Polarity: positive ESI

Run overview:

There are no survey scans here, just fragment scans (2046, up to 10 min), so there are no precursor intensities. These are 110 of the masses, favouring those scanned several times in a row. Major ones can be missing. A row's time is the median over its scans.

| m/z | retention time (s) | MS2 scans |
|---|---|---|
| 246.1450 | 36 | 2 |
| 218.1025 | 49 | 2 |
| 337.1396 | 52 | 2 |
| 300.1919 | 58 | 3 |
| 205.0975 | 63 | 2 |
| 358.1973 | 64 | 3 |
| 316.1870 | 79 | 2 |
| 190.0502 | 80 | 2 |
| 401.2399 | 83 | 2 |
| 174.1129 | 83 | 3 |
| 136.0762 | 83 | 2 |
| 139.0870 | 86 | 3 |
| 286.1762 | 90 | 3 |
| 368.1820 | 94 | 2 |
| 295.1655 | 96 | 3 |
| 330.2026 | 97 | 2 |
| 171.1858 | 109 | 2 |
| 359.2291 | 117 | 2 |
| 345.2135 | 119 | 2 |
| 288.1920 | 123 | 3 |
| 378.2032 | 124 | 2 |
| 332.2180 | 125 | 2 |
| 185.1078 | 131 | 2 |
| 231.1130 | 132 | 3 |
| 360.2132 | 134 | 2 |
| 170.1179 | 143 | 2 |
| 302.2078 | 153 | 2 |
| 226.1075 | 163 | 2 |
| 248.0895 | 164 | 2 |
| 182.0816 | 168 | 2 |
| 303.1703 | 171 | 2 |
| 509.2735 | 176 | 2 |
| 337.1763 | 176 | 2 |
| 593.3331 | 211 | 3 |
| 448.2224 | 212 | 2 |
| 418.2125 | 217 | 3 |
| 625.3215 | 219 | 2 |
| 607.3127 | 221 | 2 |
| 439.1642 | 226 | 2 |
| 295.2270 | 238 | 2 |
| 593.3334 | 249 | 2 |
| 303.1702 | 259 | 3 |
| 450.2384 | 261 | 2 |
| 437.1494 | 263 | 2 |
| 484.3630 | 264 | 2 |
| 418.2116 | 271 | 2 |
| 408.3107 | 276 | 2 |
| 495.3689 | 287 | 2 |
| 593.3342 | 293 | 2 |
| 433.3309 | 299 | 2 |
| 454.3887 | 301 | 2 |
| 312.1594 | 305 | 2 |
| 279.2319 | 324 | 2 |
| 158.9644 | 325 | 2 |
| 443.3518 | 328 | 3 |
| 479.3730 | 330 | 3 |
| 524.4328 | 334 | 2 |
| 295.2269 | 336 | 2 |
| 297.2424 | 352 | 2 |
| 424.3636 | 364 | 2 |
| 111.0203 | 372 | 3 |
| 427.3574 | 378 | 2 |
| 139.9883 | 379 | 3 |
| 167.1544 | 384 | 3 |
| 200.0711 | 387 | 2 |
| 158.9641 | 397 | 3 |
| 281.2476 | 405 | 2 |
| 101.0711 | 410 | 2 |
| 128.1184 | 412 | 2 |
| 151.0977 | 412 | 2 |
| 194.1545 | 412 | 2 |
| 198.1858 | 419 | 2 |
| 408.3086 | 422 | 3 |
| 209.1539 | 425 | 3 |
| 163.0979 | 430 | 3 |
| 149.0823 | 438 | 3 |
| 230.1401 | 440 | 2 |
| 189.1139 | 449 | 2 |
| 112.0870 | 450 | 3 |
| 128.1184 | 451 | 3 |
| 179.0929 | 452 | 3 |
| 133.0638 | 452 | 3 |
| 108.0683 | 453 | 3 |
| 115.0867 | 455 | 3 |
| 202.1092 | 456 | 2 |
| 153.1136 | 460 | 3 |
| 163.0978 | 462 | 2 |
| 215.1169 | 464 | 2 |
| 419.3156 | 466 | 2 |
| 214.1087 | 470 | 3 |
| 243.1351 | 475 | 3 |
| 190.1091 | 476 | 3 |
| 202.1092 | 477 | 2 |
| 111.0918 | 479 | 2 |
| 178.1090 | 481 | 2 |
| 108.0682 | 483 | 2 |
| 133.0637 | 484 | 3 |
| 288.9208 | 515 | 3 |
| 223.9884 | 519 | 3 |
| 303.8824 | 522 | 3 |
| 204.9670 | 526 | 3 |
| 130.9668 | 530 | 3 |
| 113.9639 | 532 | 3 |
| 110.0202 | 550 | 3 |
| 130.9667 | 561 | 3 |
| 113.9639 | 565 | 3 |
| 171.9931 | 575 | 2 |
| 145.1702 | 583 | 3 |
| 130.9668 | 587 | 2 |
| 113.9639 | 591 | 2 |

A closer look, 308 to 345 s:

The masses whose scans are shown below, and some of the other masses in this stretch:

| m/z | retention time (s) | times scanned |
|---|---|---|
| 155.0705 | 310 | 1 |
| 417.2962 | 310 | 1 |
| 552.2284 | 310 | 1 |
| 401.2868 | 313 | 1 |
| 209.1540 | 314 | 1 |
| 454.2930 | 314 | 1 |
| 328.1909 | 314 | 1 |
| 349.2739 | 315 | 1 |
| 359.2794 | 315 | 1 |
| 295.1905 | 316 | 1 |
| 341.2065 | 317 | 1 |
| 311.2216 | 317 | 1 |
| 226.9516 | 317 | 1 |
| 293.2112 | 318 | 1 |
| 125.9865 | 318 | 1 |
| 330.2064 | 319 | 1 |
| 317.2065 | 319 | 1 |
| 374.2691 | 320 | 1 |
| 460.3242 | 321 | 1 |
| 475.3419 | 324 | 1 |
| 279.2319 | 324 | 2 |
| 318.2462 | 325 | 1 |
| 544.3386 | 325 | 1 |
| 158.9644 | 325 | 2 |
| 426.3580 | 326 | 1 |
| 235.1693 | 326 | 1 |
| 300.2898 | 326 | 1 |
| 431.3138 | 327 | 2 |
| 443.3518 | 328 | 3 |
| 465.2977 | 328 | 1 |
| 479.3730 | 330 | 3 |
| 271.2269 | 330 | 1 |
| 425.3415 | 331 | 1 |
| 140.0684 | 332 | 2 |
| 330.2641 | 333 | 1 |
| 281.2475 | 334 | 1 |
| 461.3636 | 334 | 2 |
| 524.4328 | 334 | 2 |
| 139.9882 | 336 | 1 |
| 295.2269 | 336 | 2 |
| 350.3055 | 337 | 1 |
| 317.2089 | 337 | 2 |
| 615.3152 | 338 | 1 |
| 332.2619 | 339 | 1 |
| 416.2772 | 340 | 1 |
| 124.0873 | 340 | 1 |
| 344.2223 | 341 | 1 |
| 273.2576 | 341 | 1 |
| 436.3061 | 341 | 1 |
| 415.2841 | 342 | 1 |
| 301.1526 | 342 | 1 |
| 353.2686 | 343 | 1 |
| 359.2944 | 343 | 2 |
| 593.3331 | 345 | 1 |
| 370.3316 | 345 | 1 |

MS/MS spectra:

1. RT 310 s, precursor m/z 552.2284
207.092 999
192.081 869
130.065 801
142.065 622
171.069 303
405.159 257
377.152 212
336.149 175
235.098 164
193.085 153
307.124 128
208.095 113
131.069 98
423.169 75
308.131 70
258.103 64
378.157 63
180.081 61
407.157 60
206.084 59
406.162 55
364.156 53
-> Low-mass fragments fit 142.065 C10H8N+, 130.065 C9H8N+. Possible markers: 130.065 (indole methylene).

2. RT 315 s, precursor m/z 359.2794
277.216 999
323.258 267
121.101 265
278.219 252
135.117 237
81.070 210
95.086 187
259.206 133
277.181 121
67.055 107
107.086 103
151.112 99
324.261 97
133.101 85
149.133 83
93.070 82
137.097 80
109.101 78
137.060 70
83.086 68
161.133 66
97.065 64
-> Likely formula C20H38O5 ([M+H]+, ion C20H39O5+). (p = 0.89). Class: Fatty Acyls.
Fragment ions: m/z 67.055 C5H7+; m/z 81.070 C6H9+; m/z 83.086 C6H11+; m/z 93.070 C7H9+; m/z 95.086 C7H11+; m/z 97.065 C6H9O+; m/z 107.086 C8H11+; m/z 109.101 C8H13+; m/z 121.101 C9H13+; m/z 133.101 C10H13+; m/z 135.117 C10H15+; m/z 137.060 C8H9O2+; m/z 137.097 C9H13O+; m/z 149.133 C11H17+; m/z 151.112 C10H15O+; m/z 161.133 C12H17+; m/z 259.206 C18H27O+; m/z 277.216 C18H29O2+; m/z 323.258 C20H35O3+ loss of 2 H2O

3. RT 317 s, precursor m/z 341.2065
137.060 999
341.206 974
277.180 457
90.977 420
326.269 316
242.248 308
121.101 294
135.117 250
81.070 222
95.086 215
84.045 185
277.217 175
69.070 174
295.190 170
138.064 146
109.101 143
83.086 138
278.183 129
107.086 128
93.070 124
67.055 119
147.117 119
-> Low-mass fragments fit 147.117 C11H15+, 137.060 C8H9O2+, 135.117 C10H15+, 121.101 C9H13+, 109.101 C8H13+, 107.086 C8H11+, 95.086 C7H11+, 93.070 C7H9+, 84.045 C4H6NO+, 83.086 C6H11+, 81.070 C6H9+, 69.070 C5H9+, 67.055 C5H7+. Possible markers: 84.045 (glutamate or glutamine fragment).

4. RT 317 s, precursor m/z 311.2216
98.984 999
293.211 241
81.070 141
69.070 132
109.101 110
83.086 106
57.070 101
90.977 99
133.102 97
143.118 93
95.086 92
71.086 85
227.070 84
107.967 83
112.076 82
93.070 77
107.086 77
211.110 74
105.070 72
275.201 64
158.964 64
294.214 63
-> The ion is C18H31O4+. Much of the strong signal is not assigned to this ion.

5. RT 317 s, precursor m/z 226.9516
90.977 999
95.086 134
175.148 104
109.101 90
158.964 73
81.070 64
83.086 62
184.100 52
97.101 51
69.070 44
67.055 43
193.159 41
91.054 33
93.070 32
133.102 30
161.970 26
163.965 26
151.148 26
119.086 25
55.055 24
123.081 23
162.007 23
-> Likely salt cluster ion. (p = 0.95)

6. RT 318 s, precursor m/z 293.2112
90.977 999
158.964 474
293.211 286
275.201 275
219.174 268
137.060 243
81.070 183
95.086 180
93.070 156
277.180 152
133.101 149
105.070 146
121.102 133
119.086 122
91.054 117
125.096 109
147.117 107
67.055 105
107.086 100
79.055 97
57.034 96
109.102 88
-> The ion is C18H29O3+. (p = 0.99).
Fragment ions: m/z 57.034 C3H5O+; m/z 67.055 C5H7+; m/z 79.055 C6H7+; m/z 81.070 C6H9+; m/z 91.054 C7H7+; m/z 93.070 C7H9+; m/z 95.086 C7H11+; m/z 105.070 C8H9+; m/z 107.086 C8H11+; m/z 109.102 C8H13+; m/z 119.086 C9H11+; m/z 121.102 C9H13+; m/z 125.096 C8H13O+; m/z 133.101 C10H13+; m/z 137.060 C8H9O2+; m/z 147.117 C11H15+; m/z 219.174 C15H23O+ loss of C3H6O2; m/z 275.201 C18H27O2+ loss of H2O; m/z 277.180 C17H25O3+ loss of CH4; m/z 293.211 C18H29O3+ precursor

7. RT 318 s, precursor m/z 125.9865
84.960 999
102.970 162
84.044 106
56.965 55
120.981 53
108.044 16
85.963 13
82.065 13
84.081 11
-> Likely calcium adduct ion: CaC3H4NO2+. (p = 0.65)

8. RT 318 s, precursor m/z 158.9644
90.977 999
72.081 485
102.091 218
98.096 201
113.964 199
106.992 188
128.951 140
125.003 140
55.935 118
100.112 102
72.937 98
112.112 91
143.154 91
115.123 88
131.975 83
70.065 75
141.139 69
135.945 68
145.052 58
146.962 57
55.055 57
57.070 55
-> Likely salt cluster ion. This scan alone may not settle the call. (p = 0.78)

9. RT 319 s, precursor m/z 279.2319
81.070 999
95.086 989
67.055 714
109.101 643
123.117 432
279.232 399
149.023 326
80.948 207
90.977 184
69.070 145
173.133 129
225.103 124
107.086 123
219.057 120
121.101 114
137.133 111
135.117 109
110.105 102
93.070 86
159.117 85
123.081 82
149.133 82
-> A weak lead: FA 18:2;O, C18H32O3, [M+H-H2O]+. (p = 0.55).
Fragment ions: m/z 67.055 C5H7+; m/z 69.070 C5H9+; m/z 81.070 C6H9+; m/z 93.070 C7H9+; m/z 95.086 C7H11+; m/z 107.086 C8H11+; m/z 109.101 C8H13+; m/z 121.101 C9H13+; m/z 123.081 C8H11O+; m/z 123.117 C9H15+; m/z 135.117 C10H15+; m/z 137.133 C10H17+; m/z 149.133 C11H17+; m/z 279.232 C18H31O2+ precursor

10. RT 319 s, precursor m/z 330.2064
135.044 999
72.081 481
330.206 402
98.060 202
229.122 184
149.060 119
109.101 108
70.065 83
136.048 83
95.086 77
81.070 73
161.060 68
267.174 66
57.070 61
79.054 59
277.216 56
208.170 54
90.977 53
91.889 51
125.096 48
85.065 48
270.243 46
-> Tentatively Piperamide-C9:1, O=C(CCCCCCC=Cc1ccc2c(c1)OCO2)N1CCCC1 (C20H27NO3, [M+H]+). (p = 0.63). Class: Benzodioxoles.
Fragment ions: m/z 57.070 C4H9+; m/z 70.065 C4H8N+; m/z 72.081 C4H10N+; m/z 79.054 C6H7+; m/z 81.070 C6H9+; m/z 85.065 C5H9O+; m/z 95.086 C7H11+; m/z 98.060 C5H8NO+; m/z 109.101 C8H13+; m/z 125.096 C8H13O+; m/z 135.044 C8H7O2+; m/z 149.060 C9H9O2+; m/z 161.060 C10H9O2+; m/z 208.170 C13H22NO+; m/z 229.122 C15H17O2+; m/z 267.174 C19H23O+ loss of CH5NO2; m/z 330.206 C20H28NO3+ precursor
Candidates for C20H27NO3 [M+H]+, with the chance of each: Piperamide-C9:1, O=C(CCCCCCC=Cc1ccc2c(c1)OCO2)N1CCCC1 0.63; none of these 0.37

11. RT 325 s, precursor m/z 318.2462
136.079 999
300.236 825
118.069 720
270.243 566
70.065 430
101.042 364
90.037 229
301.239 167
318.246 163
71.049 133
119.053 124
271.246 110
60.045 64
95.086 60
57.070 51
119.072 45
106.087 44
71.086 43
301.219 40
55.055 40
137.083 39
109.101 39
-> Likely formula C17H35NO2S ([M+H]+, ion C17H36NO2S+). (p = 1.00).
Fragment ions: m/z 57.070 C4H9+; m/z 60.045 C2H6NO+; m/z 70.065 C4H8N+; m/z 71.049 C4H7O+; m/z 71.086 C5H11+; m/z 90.037 C3H8NS+; m/z 95.086 C7H11+; m/z 101.042 C5H9S+; m/z 106.087 C4H12NO2+; m/z 118.069 C5H12NS+; m/z 119.053 C5H11OS+; m/z 136.079 C5H14NOS+; m/z 270.243 C16H32NO2+ loss of CH4S; m/z 300.236 C17H34NOS+ loss of H2O; m/z 318.246 C17H36NO2S+ precursor
Candidates for C17H35NO2S [M+H]+, with the chance of each: N-(1-hydroxy-4-methylsulfanylbutan-2-yl)dodecanamide, CCCCCCCCCCCC(=O)NC(CO)CCSC 0.23; none of these 0.77

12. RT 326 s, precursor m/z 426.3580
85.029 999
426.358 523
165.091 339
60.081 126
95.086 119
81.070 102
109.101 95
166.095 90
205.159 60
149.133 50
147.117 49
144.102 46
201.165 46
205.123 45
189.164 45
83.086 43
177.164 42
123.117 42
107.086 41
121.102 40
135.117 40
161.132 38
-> acylcarnitine; CAR 18:1; C25H47NO4; [M+H]+.
Fragment ions: m/z 60.081 C3H10N+; m/z 81.070 C6H9+; m/z 83.086 C6H11+; m/z 85.029 C4H5O2+; m/z 95.086 C7H11+; m/z 107.086 C8H11+; m/z 109.101 C8H13+; m/z 121.102 C9H13+; m/z 123.117 C9H15+; m/z 144.102 C7H14NO2+; m/z 147.117 C11H15+; m/z 149.133 C11H17+; m/z 165.091 C10H13O2+; m/z 177.164 C13H21+; m/z 189.164 C14H21+; m/z 201.165 C15H21+; m/z 205.123 C13H17O2+; m/z 205.159 C14H21O+; m/z 426.358 C25H48NO4+ precursor

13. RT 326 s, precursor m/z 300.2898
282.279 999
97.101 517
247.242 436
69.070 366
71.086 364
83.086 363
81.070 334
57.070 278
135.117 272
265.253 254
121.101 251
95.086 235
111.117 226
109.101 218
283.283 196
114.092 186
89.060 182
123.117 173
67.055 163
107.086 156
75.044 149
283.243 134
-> The ion is C18H38NO2+. (p = 1.00).
Fragment ions: m/z 57.070 C4H9+; m/z 67.055 C5H7+; m/z 69.070 C5H9+; m/z 71.086 C5H11+; m/z 75.044 C3H7O2+; m/z 81.070 C6H9+; m/z 83.086 C6H11+; m/z 95.086 C7H11+; m/z 97.101 C7H13+; m/z 107.086 C8H11+; m/z 109.101 C8H13+; m/z 111.117 C8H15+; m/z 114.092 C6H12NO+; m/z 121.101 C9H13+; m/z 123.117 C9H15+; m/z 135.117 C10H15+; m/z 247.242 C18H31+ loss of 2 H2O + NH3; m/z 265.253 C18H33O+ loss of H2O + NH3; m/z 282.279 C18H36NO+ loss of H2O

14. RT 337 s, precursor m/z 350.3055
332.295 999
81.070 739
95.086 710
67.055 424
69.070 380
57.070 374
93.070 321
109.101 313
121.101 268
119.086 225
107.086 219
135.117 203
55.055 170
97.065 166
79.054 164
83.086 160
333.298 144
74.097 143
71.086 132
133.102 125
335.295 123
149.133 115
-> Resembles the [M+H-H2O]+ spectrum of FA 16:1 (m/z 237.2213); the precursor differs by +C6H11NO. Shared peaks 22, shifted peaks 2. That gives C22H40NO2+. The formula is firmer than the structure.
Fragment ions: m/z 55.055 C4H7+; m/z 57.070 C4H9+; m/z 67.055 C5H7+; m/z 69.070 C5H9+; m/z 71.086 C5H11+; m/z 79.054 C6H7+; m/z 81.070 C6H9+; m/z 83.086 C6H11+; m/z 93.070 C7H9+; m/z 95.086 C7H11+; m/z 97.065 C6H9O+; m/z 107.086 C8H11+; m/z 109.101 C8H13+; m/z 119.086 C9H11+; m/z 121.101 C9H13+; m/z 133.102 C10H13+; m/z 135.117 C10H15+; m/z 149.133 C11H17+; m/z 332.295 C22H38NO+ loss of H2O

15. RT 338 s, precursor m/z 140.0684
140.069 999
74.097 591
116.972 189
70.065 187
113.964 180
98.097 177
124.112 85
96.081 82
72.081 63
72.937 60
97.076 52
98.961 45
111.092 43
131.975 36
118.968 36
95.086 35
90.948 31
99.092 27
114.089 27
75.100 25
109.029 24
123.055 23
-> Low-mass fragments fit 72.081 C4H10N+, 70.065 C4H8N+. Possible markers: 70.065 (proline immonium).

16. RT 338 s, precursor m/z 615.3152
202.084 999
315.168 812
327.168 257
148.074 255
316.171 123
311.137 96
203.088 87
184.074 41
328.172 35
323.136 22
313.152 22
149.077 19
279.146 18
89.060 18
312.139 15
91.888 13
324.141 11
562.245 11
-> Likely formula C33H44N4O6 ([M+Na]+, ion C33H44N4NaO6+). (p = 0.97). Class: Tetrapyrroles and derivatives.
Fragment ions: m/z 148.074 C7H11NNaO+; m/z 202.084 C10H13NNaO2+; m/z 311.137 C16H20N2NaO3+; m/z 315.168 C16H24N2NaO3+; m/z 327.168 C17H24N2NaO3+
Candidates for C33H44N4O6 [M+Na]+, with the chance of each: C=CC1=C(C)C(Cc2[nH]c(CC3=C(CCC(=O)O)C(C)C(=CC4NC(=O)C(C)C4CC)N3)c(CCC(=O)O)c2C)NC1=O 0.14; none of these 0.86

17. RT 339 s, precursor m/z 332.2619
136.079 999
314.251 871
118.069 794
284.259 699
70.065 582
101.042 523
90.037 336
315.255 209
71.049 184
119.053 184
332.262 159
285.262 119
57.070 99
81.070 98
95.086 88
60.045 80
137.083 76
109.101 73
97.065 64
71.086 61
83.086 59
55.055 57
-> Likely formula C18H37NO2S ([M+H]+, ion C18H38NO2S+). (p = 0.96).
Fragment ions: m/z 55.055 C4H7+; m/z 57.070 C4H9+; m/z 60.045 C2H6NO+; m/z 70.065 C4H8N+; m/z 71.049 C4H7O+; m/z 71.086 C5H11+; m/z 81.070 C6H9+; m/z 83.086 C6H11+; m/z 90.037 C3H8NS+; m/z 95.086 C7H11+; m/z 97.065 C6H9O+; m/z 101.042 C5H9S+; m/z 109.101 C8H13+; m/z 118.069 C5H12NS+; m/z 119.053 C5H11OS+; m/z 136.079 C5H14NOS+; m/z 284.259 C17H34NO2+ loss of CH4S; m/z 314.251 C18H36NOS+ loss of H2O; m/z 332.262 C18H38NO2S+ precursor

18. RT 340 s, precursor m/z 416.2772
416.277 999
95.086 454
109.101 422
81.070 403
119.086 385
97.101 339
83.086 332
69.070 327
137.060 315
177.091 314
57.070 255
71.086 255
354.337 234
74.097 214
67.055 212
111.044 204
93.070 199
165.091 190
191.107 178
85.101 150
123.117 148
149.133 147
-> Ion formula probably C18H43NO7P+. This ion alone may not settle the call. (p = 0.59).
Fragment ions: m/z 57.070 C4H9+; m/z 67.055 C5H7+; m/z 69.070 C5H9+; m/z 71.086 C5H11+; m/z 81.070 C6H9+; m/z 83.086 C6H11+; m/z 85.101 C6H13+; m/z 93.070 C7H9+; m/z 95.086 C7H11+; m/z 97.101 C7H13+; m/z 109.101 C8H13+; m/z 111.044 C6H7O2+; m/z 119.086 C9H11+; m/z 123.117 C9H15+; m/z 137.060 C8H9O2+; m/z 149.133 C11H17+; m/z 165.091 C10H13O2+; m/z 177.091 C11H13O2+; m/z 191.107 C12H15O2+; m/z 416.277 C18H43NO7P+ precursor

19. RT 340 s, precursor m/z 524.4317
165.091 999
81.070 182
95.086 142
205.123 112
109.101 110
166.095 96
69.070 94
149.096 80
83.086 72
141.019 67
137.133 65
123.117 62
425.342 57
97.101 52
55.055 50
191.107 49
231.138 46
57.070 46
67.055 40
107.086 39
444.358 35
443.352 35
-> Ion formula probably C31H58NO5+. (p = 0.82).
Fragment ions: m/z 55.055 C4H7+; m/z 57.070 C4H9+; m/z 67.055 C5H7+; m/z 69.070 C5H9+; m/z 81.070 C6H9+; m/z 83.086 C6H11+; m/z 95.086 C7H11+; m/z 97.101 C7H13+; m/z 109.101 C8H13+; m/z 123.117 C9H15+; m/z 137.133 C10H17+; m/z 141.019 C6H5O4+; m/z 149.096 C10H13O+; m/z 165.091 C10H13O2+; m/z 191.107 C12H15O2+; m/z 205.123 C13H17O2+; m/z 231.138 C15H19O2+; m/z 425.342 C29H45O2+

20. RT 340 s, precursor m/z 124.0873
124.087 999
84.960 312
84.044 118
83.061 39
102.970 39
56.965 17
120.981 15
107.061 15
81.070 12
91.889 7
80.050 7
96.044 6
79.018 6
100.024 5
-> Ion formula probably C6H10N3+. This spectrum alone may not be enough to confirm it.

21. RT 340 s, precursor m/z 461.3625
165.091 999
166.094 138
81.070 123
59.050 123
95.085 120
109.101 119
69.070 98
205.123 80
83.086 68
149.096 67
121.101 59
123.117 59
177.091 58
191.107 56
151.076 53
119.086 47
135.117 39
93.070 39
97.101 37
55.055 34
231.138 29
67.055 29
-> The ion is C29H49O4+. (p = 0.97). Class: Prenol lipids.
Fragment ions: m/z 59.050 C3H7O+; m/z 69.070 C5H9+; m/z 81.070 C6H9+; m/z 83.086 C6H11+; m/z 95.085 C7H11+; m/z 109.101 C8H13+; m/z 119.086 C9H11+; m/z 121.101 C9H13+; m/z 123.117 C9H15+; m/z 149.096 C10H13O+; m/z 151.076 C9H11O2+; m/z 165.091 C10H13O2+; m/z 177.091 C11H13O2+; m/z 191.107 C12H15O2+; m/z 205.123 C13H17O2+

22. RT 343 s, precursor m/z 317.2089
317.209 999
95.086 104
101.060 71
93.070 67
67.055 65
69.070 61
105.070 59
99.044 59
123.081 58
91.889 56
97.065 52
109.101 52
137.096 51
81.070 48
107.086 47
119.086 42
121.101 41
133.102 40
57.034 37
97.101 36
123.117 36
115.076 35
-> Likely formula C18H30O3 ([M+Na]+, ion C18H30NaO3+). This scan alone may not settle the call. (p = 0.82).
Fragment ions: m/z 57.034 C3H5O+; m/z 67.055 C5H7+; m/z 69.070 C5H9+; m/z 81.070 C6H9+; m/z 93.070 C7H9+; m/z 95.086 C7H11+; m/z 97.065 C6H9O+; m/z 97.101 C7H13+; m/z 99.044 C5H7O2+; m/z 101.060 C5H9O2+; m/z 105.070 C8H9+; m/z 107.086 C8H11+; m/z 109.101 C8H13+; m/z 115.076 C6H11O2+; m/z 119.086 C9H11+; m/z 121.101 C9H13+; m/z 123.081 C8H11O+; m/z 123.117 C9H15+; m/z 133.102 C10H13+; m/z 137.096 C9H13O+; m/z 317.209 C18H30NaO3+ precursor

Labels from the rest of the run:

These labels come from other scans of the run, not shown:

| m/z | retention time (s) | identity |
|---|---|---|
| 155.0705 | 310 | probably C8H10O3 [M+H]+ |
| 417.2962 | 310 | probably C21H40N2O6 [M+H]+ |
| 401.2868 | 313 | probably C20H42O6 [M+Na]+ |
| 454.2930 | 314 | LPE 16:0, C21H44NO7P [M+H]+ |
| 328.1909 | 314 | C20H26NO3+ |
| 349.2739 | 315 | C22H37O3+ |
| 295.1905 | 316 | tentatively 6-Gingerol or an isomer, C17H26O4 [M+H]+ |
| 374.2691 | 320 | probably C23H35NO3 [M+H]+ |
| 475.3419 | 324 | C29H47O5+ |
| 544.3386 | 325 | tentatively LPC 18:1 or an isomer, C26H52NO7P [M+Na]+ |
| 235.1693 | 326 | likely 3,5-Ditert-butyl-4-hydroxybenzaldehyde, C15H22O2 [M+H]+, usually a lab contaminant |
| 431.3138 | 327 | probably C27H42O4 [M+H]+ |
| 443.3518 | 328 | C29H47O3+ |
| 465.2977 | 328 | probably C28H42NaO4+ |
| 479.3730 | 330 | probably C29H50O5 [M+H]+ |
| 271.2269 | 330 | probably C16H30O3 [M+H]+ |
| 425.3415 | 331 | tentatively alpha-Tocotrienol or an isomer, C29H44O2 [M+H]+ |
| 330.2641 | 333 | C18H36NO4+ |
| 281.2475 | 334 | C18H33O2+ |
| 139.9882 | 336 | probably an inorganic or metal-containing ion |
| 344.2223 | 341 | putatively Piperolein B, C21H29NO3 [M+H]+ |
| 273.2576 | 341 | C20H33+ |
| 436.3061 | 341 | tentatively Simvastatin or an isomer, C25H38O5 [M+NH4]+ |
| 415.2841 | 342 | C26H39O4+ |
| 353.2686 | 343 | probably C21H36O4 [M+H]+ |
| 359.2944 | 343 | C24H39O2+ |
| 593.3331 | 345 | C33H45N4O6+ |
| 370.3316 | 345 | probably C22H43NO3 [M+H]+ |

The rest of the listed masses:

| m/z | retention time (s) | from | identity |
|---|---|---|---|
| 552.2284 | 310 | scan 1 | unknown |
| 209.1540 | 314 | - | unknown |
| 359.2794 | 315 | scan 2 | probably C20H38O5 [M+H]+ |
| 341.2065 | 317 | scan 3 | unknown |
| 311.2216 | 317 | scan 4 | probably C18H31O4+ (the spectrum may be mixed) |
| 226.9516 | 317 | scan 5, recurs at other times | probably a salt cluster ion (perhaps background, or a peak's tail) |
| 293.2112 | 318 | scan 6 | C18H29O3+ |
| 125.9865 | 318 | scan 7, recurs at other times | probably a calcium adduct ion (perhaps background, or a peak's tail) |
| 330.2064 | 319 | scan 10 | tentatively Piperamide-C9:1, C20H27NO3 [M+H]+ |
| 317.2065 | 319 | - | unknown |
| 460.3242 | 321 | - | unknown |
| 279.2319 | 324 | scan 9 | tentatively FA 18:2;O, C18H32O3 [M+H-H2O]+ |
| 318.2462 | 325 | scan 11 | probably C17H35NO2S [M+H]+ |
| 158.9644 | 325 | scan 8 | probably a salt cluster ion |
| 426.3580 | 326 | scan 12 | CAR 18:1, C25H47NO4 [M+H]+ |
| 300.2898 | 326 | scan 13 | C18H38NO2+ |
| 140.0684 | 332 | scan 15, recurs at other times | unknown (perhaps background, or a peak's tail) |
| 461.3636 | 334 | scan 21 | C29H49O4+ |
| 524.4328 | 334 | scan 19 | tentatively C31H58NO5+ |
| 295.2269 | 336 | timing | probably [M+H]+ of the molecule that gives 317.2089 (C18H30O3) |
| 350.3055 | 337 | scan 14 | C22H40NO2+ |
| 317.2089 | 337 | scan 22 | probably C18H30O3 [M+Na]+ |
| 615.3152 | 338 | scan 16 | probably C33H44N4O6 [M+Na]+ |
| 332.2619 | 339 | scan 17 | probably C18H37NO2S [M+H]+ |
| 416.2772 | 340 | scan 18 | tentatively C18H43NO7P+ |
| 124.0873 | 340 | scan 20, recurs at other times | tentatively C6H10N3+ (perhaps background, or a peak's tail) |
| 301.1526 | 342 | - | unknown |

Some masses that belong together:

- At 337 s, 2 masses probably come from one molecule, C18H30O3: 317.2089 [M+Na]+ and 295.2269 [M+H]+.